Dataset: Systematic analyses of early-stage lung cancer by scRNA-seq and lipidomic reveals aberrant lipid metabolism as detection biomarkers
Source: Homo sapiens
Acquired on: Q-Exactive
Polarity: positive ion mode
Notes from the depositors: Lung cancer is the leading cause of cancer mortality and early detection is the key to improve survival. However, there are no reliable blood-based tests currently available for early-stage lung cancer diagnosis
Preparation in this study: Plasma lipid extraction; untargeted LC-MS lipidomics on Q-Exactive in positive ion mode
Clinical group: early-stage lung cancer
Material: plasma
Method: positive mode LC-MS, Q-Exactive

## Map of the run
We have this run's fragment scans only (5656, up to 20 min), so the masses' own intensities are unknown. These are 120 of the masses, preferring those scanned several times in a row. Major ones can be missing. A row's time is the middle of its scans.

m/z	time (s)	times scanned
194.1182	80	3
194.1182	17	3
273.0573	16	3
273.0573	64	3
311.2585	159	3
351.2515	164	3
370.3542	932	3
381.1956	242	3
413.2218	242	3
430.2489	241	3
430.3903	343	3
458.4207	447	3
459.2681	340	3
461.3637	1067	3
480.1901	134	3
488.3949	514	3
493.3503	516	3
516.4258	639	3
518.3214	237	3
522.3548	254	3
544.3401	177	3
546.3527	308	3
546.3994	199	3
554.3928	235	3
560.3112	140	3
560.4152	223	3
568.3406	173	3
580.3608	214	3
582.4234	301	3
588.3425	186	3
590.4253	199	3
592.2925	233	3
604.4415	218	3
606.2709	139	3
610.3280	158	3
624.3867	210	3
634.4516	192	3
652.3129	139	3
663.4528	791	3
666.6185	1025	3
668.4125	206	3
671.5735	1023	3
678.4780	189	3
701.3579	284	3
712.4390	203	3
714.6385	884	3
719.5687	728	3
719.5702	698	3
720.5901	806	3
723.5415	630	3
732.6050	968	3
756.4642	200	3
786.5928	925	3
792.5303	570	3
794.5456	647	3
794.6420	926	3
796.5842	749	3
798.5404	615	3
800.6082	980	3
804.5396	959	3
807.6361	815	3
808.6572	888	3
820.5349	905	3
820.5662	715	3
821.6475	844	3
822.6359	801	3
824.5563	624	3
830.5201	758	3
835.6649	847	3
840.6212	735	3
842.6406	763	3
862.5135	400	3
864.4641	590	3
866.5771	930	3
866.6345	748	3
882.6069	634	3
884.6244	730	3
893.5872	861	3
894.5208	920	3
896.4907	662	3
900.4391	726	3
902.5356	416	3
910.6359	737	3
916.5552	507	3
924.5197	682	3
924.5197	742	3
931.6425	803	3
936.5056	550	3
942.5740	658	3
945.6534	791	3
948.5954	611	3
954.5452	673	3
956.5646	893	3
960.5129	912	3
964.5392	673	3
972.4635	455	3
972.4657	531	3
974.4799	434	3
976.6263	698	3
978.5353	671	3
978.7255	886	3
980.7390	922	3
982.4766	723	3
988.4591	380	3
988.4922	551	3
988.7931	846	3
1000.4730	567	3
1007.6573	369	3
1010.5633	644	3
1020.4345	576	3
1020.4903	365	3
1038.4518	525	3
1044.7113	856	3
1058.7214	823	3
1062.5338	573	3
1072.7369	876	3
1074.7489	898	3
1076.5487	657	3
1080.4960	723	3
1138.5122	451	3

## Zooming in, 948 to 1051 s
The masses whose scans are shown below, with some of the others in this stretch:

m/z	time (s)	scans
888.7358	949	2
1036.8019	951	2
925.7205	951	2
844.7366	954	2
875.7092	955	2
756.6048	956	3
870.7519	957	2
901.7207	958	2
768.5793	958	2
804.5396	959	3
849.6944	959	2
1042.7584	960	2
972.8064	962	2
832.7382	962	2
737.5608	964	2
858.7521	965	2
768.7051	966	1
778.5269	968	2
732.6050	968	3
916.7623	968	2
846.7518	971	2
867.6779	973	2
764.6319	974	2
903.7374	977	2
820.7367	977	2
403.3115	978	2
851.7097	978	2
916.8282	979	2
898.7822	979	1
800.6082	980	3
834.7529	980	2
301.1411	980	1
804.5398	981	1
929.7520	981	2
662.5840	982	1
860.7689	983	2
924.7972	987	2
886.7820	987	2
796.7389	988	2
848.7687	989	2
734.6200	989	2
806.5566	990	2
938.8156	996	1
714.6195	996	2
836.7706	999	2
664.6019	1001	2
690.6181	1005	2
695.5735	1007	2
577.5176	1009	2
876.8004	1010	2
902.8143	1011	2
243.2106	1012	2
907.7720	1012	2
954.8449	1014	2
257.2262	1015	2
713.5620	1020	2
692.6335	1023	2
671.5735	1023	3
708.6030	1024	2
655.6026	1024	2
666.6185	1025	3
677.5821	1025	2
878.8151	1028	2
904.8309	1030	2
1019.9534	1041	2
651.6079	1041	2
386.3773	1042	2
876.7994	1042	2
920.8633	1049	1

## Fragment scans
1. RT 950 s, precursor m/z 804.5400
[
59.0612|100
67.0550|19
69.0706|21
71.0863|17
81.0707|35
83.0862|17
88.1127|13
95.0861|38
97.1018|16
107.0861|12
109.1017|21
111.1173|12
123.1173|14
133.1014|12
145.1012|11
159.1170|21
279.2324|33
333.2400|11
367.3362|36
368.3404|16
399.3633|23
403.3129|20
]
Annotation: By mass alone: 109.1017 C8H13+, 95.0861 C7H11+, 81.0707 C6H9+, 69.0706 C5H9+, 59.0612 C2H7N2+.

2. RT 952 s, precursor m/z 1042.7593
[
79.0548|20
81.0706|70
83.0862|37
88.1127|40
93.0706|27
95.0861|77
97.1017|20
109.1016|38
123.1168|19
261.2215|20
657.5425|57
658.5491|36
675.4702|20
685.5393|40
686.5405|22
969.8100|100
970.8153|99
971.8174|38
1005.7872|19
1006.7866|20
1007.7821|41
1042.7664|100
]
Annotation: Mass differences fit HCl to 1006.7866. By mass alone: 109.1016 C8H13+, 95.0861 C7H11+, 88.1127 C5H14N+, 83.0862 C6H11+, 81.0706 C6H9+.

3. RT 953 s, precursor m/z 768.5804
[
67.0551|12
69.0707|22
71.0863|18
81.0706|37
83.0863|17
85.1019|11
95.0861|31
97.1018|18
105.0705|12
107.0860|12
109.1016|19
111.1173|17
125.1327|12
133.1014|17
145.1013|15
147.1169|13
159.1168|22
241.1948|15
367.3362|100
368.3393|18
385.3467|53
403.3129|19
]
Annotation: Tentative composition C40H82NO12+. The call may need more than this one scan. Estimated probability 0.58.
Chance of each structure for C40H78O12 [M+NH4]+:
- CCCCCCCCCCCC(=O)OCCOCCOCCOCCOCCOCCOCCOCCOCCOC(=O)CCCCCCCCC, p=0.23
- none of these, p=0.77

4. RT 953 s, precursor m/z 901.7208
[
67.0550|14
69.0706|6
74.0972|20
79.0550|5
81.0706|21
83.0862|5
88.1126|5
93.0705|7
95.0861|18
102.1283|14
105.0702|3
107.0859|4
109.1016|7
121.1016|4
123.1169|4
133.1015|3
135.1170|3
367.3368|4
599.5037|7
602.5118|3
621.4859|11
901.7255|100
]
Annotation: Tentative composition C57H98NaO6+.

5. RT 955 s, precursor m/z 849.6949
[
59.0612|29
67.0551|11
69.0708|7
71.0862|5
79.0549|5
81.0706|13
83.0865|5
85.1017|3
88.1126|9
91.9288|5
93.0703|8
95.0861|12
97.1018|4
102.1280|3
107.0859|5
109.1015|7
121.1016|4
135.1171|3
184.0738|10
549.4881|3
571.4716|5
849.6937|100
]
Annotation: By mass alone: 95.0861 C7H11+, 88.1126 C5H14N+, 81.0706 C6H9+, 67.0551 C5H7+, 59.0612 C2H7N2+.

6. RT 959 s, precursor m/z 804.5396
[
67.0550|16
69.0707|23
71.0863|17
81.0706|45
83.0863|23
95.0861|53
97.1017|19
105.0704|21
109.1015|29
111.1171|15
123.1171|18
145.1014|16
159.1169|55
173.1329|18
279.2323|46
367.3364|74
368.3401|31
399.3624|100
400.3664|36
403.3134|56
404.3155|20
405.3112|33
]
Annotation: By mass alone: 109.1015 C8H13+, 95.0861 C7H11+, 83.0863 C6H11+, 81.0706 C6H9+, 69.0707 C5H9+.

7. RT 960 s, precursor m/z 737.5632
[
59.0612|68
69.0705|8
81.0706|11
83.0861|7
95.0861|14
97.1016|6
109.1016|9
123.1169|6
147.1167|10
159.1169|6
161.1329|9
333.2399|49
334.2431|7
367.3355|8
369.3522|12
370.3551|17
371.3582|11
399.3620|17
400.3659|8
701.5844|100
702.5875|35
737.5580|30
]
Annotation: By mass alone: 161.1329 C12H17+, 109.1016 C8H13+, 95.0861 C7H11+, 81.0706 C6H9+, 59.0612 C2H7N2+.

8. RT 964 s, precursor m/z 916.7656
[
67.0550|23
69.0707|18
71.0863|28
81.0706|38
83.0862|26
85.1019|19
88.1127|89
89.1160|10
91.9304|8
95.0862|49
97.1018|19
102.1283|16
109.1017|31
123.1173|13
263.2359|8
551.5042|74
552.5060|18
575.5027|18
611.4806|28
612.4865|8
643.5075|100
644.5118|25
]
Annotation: By mass alone: 109.1017 C8H13+, 95.0862 C7H11+, 88.1127 C5H14N+, 81.0706 C6H9+, 71.0863 C5H11+.

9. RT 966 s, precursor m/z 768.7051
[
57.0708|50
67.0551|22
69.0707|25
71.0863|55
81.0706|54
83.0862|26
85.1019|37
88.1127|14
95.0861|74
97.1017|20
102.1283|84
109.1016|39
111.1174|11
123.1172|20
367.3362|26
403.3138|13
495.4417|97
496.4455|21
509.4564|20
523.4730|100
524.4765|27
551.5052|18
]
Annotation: Ion formula C47H94NO6+; adduct and structure open. Estimated probability 0.99. Class: Glycerolipids.

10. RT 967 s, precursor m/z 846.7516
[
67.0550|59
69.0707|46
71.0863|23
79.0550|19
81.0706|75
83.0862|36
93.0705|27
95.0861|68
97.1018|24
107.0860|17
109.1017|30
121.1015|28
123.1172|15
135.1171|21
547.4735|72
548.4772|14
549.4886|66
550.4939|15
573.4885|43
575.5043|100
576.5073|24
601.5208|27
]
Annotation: triacylglycerol; TG 50:3; C53H96O6; [M+NH4]+.

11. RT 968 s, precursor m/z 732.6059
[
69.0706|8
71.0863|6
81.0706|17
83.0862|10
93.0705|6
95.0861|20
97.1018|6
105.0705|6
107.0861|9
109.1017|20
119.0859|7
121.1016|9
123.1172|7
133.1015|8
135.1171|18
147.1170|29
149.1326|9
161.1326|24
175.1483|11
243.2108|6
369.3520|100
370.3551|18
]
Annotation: By mass alone: 135.1171 C10H15+, 109.1017 C8H13+, 95.0861 C7H11+, 83.0862 C6H11+, 81.0706 C6H9+.

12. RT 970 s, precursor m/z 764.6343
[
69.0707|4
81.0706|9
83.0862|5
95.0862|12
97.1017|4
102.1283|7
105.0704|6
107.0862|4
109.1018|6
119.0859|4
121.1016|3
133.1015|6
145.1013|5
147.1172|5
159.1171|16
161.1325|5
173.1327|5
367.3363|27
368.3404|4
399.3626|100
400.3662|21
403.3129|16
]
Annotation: By mass alone: 109.1018 C8H13+, 105.0704 C8H9+, 102.1283 C6H16N+, 95.0862 C7H11+, 81.0706 C6H9+.

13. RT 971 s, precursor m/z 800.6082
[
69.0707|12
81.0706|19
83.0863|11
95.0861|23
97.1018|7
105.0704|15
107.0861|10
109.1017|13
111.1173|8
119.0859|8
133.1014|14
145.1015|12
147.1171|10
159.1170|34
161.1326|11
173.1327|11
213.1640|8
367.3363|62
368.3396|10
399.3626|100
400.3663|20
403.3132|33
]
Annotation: By mass alone: 133.1014 C10H13+, 109.1017 C8H13+, 105.0704 C8H9+, 95.0861 C7H11+, 81.0706 C6H9+.

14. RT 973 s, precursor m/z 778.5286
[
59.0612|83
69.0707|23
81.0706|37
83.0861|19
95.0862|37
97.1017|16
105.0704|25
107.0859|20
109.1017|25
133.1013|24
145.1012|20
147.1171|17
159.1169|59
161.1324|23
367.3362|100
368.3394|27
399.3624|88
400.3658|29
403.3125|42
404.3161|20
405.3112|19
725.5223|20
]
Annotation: By mass alone: 109.1017 C8H13+, 105.0704 C8H9+, 95.0862 C7H11+, 81.0706 C6H9+, 59.0612 C2H7N2+.

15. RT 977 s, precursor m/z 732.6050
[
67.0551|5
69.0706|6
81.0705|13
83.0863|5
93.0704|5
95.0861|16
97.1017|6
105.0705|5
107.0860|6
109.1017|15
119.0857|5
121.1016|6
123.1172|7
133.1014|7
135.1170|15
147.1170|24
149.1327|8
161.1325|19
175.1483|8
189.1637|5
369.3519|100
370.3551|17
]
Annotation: By mass alone: 133.1014 C10H13+, 123.1172 C9H15+, 109.1017 C8H13+, 95.0861 C7H11+, 81.0705 C6H9+.

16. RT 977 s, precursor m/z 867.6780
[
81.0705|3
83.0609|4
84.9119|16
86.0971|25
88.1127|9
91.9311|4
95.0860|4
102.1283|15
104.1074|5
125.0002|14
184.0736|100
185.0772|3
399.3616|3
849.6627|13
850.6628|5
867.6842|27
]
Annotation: Comes out with scan 10, and together they fit one molecule, C53H96O6, as [M+NH4]+ there and [M+K]+ here. Without that clue: By mass alone: 102.1283 C6H16N+, 88.1127 C5H14N+, 86.0971 C5H12N+.

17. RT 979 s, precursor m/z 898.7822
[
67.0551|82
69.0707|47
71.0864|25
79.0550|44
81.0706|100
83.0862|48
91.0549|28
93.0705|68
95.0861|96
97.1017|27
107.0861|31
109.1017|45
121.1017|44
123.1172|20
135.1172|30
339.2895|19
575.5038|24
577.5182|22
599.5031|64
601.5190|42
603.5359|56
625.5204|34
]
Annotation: triacylglycerol; TG 54:5; C57H100O6; [M+NH4]+.

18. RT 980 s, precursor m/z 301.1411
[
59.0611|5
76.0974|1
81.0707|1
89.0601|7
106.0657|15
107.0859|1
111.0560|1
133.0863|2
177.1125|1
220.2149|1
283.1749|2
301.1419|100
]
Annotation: Tentative composition C16H22NaO4+. The call may need more than this one scan.

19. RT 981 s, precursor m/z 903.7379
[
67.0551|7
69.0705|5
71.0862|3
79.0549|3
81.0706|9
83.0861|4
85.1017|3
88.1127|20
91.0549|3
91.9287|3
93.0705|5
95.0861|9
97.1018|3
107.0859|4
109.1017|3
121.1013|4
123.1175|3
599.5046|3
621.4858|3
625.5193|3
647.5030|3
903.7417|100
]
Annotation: Appears at about the same time as scan 17, and the two masses fit one molecule, C57H100O6, as [M+NH4]+ there and [M+Na]+ here. That would make the ion C57H100NaO6+.

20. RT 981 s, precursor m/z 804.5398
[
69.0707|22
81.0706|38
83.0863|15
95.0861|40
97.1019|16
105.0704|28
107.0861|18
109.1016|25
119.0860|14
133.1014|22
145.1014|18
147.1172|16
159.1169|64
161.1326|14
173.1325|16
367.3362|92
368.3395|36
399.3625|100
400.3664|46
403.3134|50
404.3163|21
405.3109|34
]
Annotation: By mass alone: 133.1014 C10H13+, 109.1016 C8H13+, 105.0704 C8H9+, 95.0861 C7H11+, 81.0706 C6H9+.

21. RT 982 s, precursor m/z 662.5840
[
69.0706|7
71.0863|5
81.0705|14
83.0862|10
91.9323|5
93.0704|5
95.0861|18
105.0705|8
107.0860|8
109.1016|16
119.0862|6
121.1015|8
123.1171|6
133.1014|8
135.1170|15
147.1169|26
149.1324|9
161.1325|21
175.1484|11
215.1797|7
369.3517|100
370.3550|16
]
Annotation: Assigned product ions: 369.3517 C27H45+, 161.1325 C12H17+, 147.1169 C11H15+, 95.0861 C7H11+. [M+NH4]+ of CE 18:4, C45H72O2 (rule-based lipid annotation).

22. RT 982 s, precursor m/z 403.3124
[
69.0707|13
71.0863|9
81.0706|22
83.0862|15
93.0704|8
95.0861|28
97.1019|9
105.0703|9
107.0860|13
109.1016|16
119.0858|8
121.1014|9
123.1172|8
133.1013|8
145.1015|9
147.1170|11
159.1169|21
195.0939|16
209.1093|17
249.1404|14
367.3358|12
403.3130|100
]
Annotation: Mass differences fit HCl to 367.3358. By mass alone: 109.1016 C8H13+, 107.0860 C8H11+, 95.0861 C7H11+, 83.0862 C6H11+, 81.0706 C6H9+. Candidate ion formulas, none certain: C28H39N2+, score 0.10.

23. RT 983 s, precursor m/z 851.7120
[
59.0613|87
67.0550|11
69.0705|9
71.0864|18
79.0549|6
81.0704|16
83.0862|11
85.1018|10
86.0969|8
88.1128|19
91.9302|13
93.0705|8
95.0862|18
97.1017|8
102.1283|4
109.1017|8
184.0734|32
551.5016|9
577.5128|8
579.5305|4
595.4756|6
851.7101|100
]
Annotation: By mass alone: 95.0862 C7H11+, 88.1128 C5H14N+, 81.0704 C6H9+, 71.0864 C5H11+, 59.0613 C2H7N2+.

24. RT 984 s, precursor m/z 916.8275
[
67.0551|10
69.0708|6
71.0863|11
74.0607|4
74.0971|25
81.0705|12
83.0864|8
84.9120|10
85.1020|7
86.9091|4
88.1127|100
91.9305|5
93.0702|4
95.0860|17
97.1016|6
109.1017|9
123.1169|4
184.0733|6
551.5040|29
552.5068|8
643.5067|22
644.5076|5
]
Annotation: By mass alone: 95.0860 C7H11+, 88.1127 C5H14N+, 81.0705 C6H9+, 74.0971 C4H12N+, 71.0863 C5H11+.

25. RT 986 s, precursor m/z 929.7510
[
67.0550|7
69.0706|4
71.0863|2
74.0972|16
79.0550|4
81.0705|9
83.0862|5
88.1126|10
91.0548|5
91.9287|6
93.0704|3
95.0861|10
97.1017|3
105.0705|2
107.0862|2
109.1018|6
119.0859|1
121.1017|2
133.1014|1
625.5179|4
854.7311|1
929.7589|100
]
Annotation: Peaks explained: 95.0861 C7H11+, 81.0705 C6H9+, 67.0550 C5H7+. Tentative composition C59H102NaO6+. Estimated probability 0.78.

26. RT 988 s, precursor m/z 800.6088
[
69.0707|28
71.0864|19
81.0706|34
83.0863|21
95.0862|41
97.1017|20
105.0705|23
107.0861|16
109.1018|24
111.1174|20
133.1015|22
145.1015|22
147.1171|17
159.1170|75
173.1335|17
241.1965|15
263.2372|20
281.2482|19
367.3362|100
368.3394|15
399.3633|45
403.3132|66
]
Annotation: By mass alone: 109.1018 C8H13+, 105.0705 C8H9+, 95.0862 C7H11+, 81.0706 C6H9+, 69.0707 C5H9+.

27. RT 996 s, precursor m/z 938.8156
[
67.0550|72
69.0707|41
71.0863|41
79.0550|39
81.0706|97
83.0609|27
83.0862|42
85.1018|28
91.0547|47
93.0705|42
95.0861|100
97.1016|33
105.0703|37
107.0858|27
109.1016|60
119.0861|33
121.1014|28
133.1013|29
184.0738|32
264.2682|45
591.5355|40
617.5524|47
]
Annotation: The ion is best explained as C60H108NO6+.

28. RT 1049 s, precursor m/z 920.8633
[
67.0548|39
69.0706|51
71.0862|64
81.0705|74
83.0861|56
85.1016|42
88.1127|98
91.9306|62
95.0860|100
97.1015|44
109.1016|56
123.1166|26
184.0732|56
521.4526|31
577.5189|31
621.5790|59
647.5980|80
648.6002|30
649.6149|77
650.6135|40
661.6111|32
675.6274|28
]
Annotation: Peaks explained: 95.0860 C7H11+, 88.1127 C5H14N+. Precursor ion composition C58H114NO6+; no structure assigned.

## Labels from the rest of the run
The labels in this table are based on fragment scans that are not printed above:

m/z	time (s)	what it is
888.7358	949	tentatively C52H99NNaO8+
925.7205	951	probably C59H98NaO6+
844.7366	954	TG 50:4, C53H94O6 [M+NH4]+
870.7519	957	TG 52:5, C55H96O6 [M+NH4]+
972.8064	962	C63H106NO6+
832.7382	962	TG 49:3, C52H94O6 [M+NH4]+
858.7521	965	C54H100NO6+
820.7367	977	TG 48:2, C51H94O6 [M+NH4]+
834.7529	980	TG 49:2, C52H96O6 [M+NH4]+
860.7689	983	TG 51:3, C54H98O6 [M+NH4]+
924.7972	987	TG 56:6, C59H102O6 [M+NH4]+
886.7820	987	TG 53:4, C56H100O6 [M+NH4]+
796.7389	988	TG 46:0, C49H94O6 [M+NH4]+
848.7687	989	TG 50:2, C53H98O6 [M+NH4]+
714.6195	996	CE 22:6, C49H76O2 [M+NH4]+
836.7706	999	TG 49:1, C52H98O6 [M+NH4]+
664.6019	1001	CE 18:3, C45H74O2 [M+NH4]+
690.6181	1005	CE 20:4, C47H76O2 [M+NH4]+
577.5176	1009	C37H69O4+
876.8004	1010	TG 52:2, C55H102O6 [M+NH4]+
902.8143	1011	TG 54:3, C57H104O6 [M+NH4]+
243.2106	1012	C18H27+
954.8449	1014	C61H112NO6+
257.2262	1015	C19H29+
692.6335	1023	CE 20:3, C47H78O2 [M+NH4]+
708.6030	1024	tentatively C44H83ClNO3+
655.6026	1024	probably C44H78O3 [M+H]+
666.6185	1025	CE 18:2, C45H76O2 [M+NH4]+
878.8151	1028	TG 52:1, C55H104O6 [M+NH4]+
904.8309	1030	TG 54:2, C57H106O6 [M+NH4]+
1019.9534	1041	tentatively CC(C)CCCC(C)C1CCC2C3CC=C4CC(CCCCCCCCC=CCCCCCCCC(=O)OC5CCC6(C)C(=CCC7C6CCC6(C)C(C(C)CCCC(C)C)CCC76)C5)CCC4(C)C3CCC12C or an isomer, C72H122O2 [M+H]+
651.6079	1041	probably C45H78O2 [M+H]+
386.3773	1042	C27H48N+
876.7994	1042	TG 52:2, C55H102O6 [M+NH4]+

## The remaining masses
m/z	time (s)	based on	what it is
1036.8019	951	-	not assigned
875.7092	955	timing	probably [M+Na]+ of the molecule that gives 870.7519 (TG 52:5)
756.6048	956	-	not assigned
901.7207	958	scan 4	tentatively C57H98NaO6+
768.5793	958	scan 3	tentatively C40H82NO12+
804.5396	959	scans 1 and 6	not assigned
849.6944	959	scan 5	not assigned
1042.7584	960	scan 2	not assigned
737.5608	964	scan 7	not assigned
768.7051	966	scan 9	C47H94NO6+
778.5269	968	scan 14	not assigned
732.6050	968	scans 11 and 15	not assigned
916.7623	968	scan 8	not assigned
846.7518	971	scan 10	TG 50:3, C53H96O6 [M+NH4]+
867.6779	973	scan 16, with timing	probably [M+K]+ of the molecule that gives 846.7518 (TG 50:3)
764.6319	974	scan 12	not assigned
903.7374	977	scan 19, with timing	probably [M+Na]+ of the molecule that gives 898.7822 (TG 54:5)
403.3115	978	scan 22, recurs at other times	not assigned (perhaps background, or a peak's tail)
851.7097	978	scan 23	not assigned
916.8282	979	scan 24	not assigned
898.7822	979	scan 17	TG 54:5, C57H100O6 [M+NH4]+
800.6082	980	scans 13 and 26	not assigned
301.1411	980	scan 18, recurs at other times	tentatively C16H22NaO4+ (perhaps background, or a peak's tail)
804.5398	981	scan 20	not assigned
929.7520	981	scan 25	tentatively C59H102NaO6+
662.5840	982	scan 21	CE 18:4, C45H72O2 [M+NH4]+
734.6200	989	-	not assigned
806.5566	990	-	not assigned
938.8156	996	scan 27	C60H108NO6+
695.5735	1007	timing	probably [M+Na]+ of the molecule that gives 690.6181 (CE 20:4)
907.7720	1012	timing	probably [M+Na]+ of the molecule that gives 902.8143 (TG 54:3)
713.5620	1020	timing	probably [M+K]+ of the molecule that gives 692.6335 (CE 20:3)
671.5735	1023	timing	probably [M+Na]+ of the molecule that gives 666.6185 (CE 18:2)
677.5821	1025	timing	probably [M+Na]+ of the molecule that gives 655.6026 (C44H78O3)
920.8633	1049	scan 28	C58H114NO6+

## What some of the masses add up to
- At 957 s, 2 masses probably come from one molecule, TG 52:5 (C55H96O6): 870.7519 [M+NH4]+ and 875.7092 [M+Na]+.
- At 971 s, 2 masses probably come from one molecule, TG 50:3 (C53H96O6): 846.7518 [M+NH4]+ and 867.6779 [M+K]+.
- At 979 s, 2 masses probably come from one molecule, TG 54:5 (C57H100O6): 898.7822 [M+NH4]+ and 903.7374 [M+Na]+.
- At 1005 s, 2 masses probably come from one molecule, CE 20:4 (C47H76O2): 690.6181 [M+NH4]+ and 695.5735 [M+Na]+.
- At 1011 s, 2 masses probably come from one molecule, TG 54:3 (C57H104O6): 902.8143 [M+NH4]+ and 907.7720 [M+Na]+.
- At 1023 s, 2 masses probably come from one molecule, CE 20:3 (C47H78O2): 692.6335 [M+NH4]+ and 713.5620 [M+K]+.
- At 1024 s, 2 masses probably come from one molecule, C44H78O3: 655.6026 [M+H]+ and 677.5821 [M+Na]+.
- At 1025 s, 2 masses probably come from one molecule, CE 18:2 (C45H76O2): 666.6185 [M+NH4]+ and 671.5735 [M+Na]+.